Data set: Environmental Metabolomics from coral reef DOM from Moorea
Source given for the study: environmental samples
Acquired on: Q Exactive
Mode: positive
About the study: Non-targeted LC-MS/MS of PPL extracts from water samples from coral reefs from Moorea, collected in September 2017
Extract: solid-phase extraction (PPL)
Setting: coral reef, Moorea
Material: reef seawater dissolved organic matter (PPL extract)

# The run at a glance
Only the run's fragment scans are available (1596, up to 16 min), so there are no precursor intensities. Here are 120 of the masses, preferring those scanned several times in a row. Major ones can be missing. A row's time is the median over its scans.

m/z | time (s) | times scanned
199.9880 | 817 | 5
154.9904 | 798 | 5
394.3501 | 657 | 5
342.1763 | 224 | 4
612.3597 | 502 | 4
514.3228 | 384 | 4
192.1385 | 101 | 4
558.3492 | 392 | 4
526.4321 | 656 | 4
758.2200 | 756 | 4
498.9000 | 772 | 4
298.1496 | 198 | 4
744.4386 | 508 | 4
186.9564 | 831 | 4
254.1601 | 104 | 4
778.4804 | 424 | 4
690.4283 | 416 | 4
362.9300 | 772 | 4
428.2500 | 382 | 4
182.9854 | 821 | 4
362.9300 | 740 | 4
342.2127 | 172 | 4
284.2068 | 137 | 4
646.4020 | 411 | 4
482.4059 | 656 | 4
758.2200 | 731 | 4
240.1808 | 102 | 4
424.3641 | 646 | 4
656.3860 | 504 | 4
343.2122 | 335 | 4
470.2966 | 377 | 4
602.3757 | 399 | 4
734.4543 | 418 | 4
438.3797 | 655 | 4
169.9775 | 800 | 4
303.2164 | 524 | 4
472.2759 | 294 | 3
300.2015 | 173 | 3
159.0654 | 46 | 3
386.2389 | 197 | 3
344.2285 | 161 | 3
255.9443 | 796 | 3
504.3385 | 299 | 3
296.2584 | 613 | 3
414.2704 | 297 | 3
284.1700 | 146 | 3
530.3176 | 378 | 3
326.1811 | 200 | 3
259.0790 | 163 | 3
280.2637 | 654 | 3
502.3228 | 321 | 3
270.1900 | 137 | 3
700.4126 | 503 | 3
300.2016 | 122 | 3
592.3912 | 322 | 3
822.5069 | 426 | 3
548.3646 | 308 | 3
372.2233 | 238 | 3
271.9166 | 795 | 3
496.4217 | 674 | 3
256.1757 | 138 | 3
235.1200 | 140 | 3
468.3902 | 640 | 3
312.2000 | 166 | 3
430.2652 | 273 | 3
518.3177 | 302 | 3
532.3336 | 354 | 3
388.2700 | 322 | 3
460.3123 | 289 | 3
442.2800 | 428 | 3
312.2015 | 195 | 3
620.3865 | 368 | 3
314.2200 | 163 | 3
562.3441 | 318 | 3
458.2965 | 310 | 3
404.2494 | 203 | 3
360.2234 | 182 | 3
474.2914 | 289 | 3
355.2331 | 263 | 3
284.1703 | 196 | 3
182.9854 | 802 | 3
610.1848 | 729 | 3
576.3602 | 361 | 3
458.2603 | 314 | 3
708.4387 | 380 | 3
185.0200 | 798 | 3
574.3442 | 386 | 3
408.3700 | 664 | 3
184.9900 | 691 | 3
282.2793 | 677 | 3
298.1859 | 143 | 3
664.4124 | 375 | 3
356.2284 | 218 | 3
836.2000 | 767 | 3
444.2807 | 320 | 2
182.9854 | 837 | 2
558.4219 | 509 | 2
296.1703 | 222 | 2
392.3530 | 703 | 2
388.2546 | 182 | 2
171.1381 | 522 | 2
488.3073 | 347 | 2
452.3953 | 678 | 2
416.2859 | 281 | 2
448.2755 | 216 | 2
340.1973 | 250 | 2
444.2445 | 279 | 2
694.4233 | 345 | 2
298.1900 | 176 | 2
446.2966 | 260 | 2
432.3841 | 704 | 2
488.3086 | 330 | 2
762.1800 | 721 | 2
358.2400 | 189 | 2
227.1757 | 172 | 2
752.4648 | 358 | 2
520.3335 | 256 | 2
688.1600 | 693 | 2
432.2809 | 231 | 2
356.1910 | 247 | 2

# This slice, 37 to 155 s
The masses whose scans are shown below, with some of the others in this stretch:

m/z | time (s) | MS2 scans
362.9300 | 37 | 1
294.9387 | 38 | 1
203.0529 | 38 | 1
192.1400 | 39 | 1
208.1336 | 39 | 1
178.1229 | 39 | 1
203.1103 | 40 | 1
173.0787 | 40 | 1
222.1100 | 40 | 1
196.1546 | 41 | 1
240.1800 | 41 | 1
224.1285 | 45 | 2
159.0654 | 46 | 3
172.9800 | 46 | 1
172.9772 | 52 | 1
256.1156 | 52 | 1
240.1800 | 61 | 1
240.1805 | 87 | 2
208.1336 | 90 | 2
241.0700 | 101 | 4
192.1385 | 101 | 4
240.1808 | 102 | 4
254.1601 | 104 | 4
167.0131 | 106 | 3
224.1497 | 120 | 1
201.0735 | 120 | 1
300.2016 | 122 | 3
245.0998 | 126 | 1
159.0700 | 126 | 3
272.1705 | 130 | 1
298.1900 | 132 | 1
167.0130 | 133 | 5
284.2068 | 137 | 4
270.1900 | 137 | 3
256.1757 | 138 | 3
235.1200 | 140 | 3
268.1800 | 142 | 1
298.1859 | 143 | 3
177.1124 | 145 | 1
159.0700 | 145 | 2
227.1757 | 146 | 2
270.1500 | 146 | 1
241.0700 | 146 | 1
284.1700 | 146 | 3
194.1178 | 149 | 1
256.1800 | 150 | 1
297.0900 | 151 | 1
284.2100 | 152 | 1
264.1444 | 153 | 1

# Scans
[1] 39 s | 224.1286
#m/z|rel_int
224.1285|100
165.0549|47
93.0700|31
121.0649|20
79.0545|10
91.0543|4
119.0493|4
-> Ion formula C12H18NO3+; adduct and structure open.
Candidates for C12H18NO3 [M]+, with the chance of each: tyrosine betaine, C[N+](C)(C)C(Cc1ccc(O)cc1)C(=O)O 0.10 | C[N+](C)(C)CC(OC(=O)O)c1ccccc1 (in silico) 0.05 | other 0.85
Annotated peaks: 79.0545 C6H7+ | 91.0543 C7H7+ | 93.0700 C7H9+ | 119.0493 C8H7O+ | 121.0649 C8H9O+ | 165.0549 C9H9O3+ | 224.1285 C12H18NO3+ (precursor)

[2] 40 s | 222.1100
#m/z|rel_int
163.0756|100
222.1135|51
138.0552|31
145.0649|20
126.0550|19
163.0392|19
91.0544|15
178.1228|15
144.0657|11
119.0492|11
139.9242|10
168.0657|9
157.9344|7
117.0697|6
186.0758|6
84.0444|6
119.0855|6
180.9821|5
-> By mass alone: 144.0657 C6H10NO3+, 126.0550 C6H8NO2+, 84.0444 C4H6NO+.

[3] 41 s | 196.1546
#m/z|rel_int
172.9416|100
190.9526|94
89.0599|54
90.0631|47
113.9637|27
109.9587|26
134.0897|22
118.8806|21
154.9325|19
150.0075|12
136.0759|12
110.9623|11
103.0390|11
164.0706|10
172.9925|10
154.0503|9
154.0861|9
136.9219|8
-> Best ion formula, uncertain: C8H22NO4+. This spectrum alone may not be enough to confirm it. Some main peaks are unassigned, so the spectrum may be mixed.

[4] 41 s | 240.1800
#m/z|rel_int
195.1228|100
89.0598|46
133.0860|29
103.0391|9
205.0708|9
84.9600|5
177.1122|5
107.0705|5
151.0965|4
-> Likely 3,6,9,12-Tetraoxatetradecan-1-ol, CCOCCOCCOCCOCCO (C10H22O5, [M+NH4]+). Likely class: Organooxygen compounds.
Candidates for C10H22O5 [M+NH4]+, with the chance of each: 3,6,9,12-Tetraoxatetradecan-1-ol, CCOCCOCCOCCOCCO 0.72 | other 0.28
Annotated peaks: 89.0598 C4H9O2+ | 103.0391 C4H7O3+ | 107.0705 C4H11O3+ (*OCCOCCO) | 151.0965 C6H15O4+ (*OCCOCCOCCO) | 195.1228 C8H19O5+

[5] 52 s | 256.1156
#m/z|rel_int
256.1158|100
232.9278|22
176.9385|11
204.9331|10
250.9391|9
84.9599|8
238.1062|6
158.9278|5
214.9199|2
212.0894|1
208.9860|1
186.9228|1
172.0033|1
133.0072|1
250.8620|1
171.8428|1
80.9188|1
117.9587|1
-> Best ion formula, uncertain: C10H19NNaO5+. Another ion of the same compound would help confirm this.

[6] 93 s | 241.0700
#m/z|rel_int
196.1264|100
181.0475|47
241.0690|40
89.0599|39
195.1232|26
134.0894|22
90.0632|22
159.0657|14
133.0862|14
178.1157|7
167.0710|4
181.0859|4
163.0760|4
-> By mass alone: 159.0657 C7H11O4+, 89.0599 C4H9O2+. Often a marker: 89.0599 (polyethylene glycol unit); isomers are possible.

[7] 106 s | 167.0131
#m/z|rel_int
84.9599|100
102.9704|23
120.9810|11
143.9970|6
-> Likely inorganic or metal-containing ion.

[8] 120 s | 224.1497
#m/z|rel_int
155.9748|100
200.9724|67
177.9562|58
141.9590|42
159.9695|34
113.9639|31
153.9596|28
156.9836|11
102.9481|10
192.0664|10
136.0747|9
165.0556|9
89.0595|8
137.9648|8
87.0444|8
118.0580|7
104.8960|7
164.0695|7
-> Likely inorganic or metal-containing ion.

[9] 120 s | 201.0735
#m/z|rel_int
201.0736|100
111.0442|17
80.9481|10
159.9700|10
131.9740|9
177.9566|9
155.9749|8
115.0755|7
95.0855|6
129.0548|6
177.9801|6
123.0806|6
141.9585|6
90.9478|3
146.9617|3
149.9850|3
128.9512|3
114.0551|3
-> Ion formula C7H14NaO5+; adduct and structure open. Another ion of the same compound would help confirm this.

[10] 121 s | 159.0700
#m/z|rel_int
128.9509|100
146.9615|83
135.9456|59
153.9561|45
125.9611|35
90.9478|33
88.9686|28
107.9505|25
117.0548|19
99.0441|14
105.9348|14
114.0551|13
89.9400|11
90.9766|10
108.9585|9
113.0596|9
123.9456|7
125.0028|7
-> Likely inorganic or metal-containing ion. This scan alone may not settle the call.

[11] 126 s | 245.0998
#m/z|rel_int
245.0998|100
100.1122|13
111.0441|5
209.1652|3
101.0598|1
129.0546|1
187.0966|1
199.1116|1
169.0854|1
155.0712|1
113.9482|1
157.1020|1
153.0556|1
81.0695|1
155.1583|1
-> Best ion formula, uncertain: C9H18NaO6+. This scan alone may not settle the call.

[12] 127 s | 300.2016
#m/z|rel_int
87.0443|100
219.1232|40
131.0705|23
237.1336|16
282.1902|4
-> Tentatively Hexaethylene glycol, OCCOCCOCCOCCOCCOCCO (C12H26O7, [M+NH4]+).
Candidates for C12H26O7 [M+NH4]+, with the chance of each: Hexaethylene glycol, OCCOCCOCCOCCOCCOCCO 0.61 | other 0.39
Annotated peaks: 87.0443 C4H7O2+ | 131.0705 C6H11O3+ | 219.1232 C10H19O5+ | 237.1336 C10H21O6+

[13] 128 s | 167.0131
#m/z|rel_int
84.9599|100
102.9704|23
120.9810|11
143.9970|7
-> Likely inorganic or metal-containing ion.

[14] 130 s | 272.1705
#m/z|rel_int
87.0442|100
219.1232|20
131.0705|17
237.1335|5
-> C10H26NO7+; most likely C10H22O7 as [M+NH4]+. No structure assigned.
Annotated peaks: 87.0442 C4H7O2+ | 131.0705 C6H11O3+ | 219.1232 C10H19O5+ | 237.1335 C10H21O6+

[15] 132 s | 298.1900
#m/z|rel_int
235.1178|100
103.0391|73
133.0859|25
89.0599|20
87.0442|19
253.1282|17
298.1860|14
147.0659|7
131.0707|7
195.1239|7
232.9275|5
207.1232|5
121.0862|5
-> By mass alone: 89.0599 C4H9O2+, 87.0442 C4H7O2+. Often a marker: 89.0599 (polyethylene glycol unit); isomers are possible.

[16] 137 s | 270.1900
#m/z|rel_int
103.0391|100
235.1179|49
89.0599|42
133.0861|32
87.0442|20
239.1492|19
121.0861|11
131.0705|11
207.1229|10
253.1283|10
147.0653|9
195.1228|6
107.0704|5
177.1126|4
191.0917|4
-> By mass alone: 121.0861 C5H13O3+.

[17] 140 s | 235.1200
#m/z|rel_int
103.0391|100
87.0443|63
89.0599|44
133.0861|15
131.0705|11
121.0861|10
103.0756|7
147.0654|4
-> C10H19O6+; most likely C10H18O6 as [M+H]+. No structure assigned.
Annotated peaks: 87.0443 C4H7O2+ | 89.0599 C4H9O2+ | 103.0391 C4H7O3+ | 103.0756 C5H11O2+ | 121.0861 C5H13O3+ | 131.0705 C6H11O3+ | 147.0654 C6H11O4+

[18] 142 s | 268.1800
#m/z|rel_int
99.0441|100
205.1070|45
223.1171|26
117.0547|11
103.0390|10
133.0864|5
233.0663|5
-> Unknown.

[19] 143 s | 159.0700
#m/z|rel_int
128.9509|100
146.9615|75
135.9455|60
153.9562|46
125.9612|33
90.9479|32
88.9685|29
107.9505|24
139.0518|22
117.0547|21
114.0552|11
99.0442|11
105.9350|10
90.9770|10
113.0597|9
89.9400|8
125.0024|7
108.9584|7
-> Likely inorganic or metal-containing ion. This scan alone may not settle the call.

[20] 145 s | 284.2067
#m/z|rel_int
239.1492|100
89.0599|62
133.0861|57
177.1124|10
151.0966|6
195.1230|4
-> Tentatively 3,6,9,12,15-Pentaoxaheptadecan-1-ol, CCOCCOCCOCCOCCOCCO (C12H26O6, [M+NH4]+). Likely class: Organooxygen compounds.
Candidates for C12H26O6 [M+NH4]+, with the chance of each: 3,6,9,12,15-Pentaoxaheptadecan-1-ol, CCOCCOCCOCCOCCOCCO 0.55 | other 0.45
Annotated peaks: 89.0599 C4H9O2+ | 151.0966 C6H15O4+ | 195.1230 C8H19O5+ | 239.1492 C10H23O6+

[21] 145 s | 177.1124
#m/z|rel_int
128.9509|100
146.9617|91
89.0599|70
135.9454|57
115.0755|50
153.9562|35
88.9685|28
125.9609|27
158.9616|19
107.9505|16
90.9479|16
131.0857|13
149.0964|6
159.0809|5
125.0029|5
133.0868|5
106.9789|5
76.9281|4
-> Ion formula C8H17O4+; adduct and structure open. Some main peaks are unassigned, so the spectrum may be mixed.

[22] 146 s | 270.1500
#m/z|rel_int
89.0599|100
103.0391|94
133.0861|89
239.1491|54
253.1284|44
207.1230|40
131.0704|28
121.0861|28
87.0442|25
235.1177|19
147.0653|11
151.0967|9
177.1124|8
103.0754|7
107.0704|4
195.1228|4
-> By mass alone: 151.0967 C6H15O4+, 121.0861 C5H13O3+, 103.0754 C5H11O2+, 89.0599 C4H9O2+, 87.0442 C4H7O2+. Often a marker: 89.0599 (polyethylene glycol unit); isomers are possible.

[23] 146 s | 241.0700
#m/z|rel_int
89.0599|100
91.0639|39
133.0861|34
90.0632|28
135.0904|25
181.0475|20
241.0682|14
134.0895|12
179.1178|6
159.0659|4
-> By mass alone: 89.0599 C4H9O2+. Often a marker: 89.0599 (polyethylene glycol unit); isomers are possible.

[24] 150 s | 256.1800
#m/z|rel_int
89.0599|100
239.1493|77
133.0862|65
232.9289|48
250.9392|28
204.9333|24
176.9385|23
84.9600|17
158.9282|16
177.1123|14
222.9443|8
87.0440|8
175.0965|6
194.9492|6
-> Unassigned.

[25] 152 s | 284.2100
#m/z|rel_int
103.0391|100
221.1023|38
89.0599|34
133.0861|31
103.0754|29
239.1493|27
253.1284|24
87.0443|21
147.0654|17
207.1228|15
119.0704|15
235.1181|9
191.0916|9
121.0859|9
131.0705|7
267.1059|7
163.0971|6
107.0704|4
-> Unknown.

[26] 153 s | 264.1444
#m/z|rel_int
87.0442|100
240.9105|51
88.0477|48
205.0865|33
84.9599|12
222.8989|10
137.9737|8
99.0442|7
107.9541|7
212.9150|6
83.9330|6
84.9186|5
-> Ion formula C11H22NO6+; adduct and structure open. This scan alone may not settle the call. Some main peaks are unassigned, so the spectrum may be mixed.

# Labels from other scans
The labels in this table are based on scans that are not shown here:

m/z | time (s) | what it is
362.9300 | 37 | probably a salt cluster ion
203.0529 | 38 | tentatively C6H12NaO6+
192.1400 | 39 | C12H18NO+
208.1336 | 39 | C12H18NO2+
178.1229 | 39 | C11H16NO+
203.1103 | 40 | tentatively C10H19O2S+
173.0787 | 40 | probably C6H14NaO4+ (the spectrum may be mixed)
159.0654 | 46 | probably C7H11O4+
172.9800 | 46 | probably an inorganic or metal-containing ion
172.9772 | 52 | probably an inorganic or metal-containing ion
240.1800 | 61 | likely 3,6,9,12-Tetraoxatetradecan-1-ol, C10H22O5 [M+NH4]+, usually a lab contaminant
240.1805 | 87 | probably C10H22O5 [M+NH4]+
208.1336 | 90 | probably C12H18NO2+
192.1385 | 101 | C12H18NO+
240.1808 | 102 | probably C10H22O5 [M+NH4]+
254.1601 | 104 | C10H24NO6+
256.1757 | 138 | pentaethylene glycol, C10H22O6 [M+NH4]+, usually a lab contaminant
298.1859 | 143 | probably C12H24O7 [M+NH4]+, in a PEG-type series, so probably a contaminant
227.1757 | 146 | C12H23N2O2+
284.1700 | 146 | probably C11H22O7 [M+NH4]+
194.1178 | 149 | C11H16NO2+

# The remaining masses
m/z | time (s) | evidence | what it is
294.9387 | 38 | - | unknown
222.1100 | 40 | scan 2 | unknown
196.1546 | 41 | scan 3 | tentatively C8H22NO4+ (the spectrum may be mixed)
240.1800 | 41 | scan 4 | likely 3,6,9,12-Tetraoxatetradecan-1-ol, C10H22O5 [M+NH4]+, usually a lab contaminant
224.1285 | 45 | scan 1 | C12H18NO3+
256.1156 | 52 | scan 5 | tentatively C10H19NNaO5+
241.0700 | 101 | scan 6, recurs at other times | unknown (perhaps background, or a peak's tail)
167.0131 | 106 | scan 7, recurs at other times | probably an inorganic or metal-containing ion (perhaps background, or a peak's tail)
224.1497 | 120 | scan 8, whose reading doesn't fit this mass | unknown
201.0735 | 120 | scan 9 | probably C7H14NaO5+
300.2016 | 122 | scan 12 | tentatively Hexaethylene glycol, C12H26O7 [M+NH4]+, usually a lab contaminant
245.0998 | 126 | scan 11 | tentatively C9H18NaO6+
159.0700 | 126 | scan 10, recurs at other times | probably an inorganic or metal-containing ion (perhaps background, or a peak's tail)
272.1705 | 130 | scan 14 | probably C10H22O7 [M+NH4]+
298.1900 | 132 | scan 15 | unknown
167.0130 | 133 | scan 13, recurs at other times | probably an inorganic or metal-containing ion (perhaps background, or a peak's tail)
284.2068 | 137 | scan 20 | tentatively 3,6,9,12,15-Pentaoxaheptadecan-1-ol, C12H26O6 [M+NH4]+, usually a lab contaminant
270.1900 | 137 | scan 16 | unknown
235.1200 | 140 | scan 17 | probably C10H18O6 [M+H]+
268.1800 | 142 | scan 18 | unknown
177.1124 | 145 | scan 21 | probably C8H17O4+ (the spectrum may be mixed)
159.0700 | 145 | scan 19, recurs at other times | probably an inorganic or metal-containing ion (perhaps background, or a peak's tail)
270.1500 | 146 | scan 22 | unknown
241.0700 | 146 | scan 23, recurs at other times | unknown (perhaps background, or a peak's tail)
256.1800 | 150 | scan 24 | unknown
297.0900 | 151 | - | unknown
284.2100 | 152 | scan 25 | unknown
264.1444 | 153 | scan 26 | probably C11H22NO6+ (the spectrum may be mixed)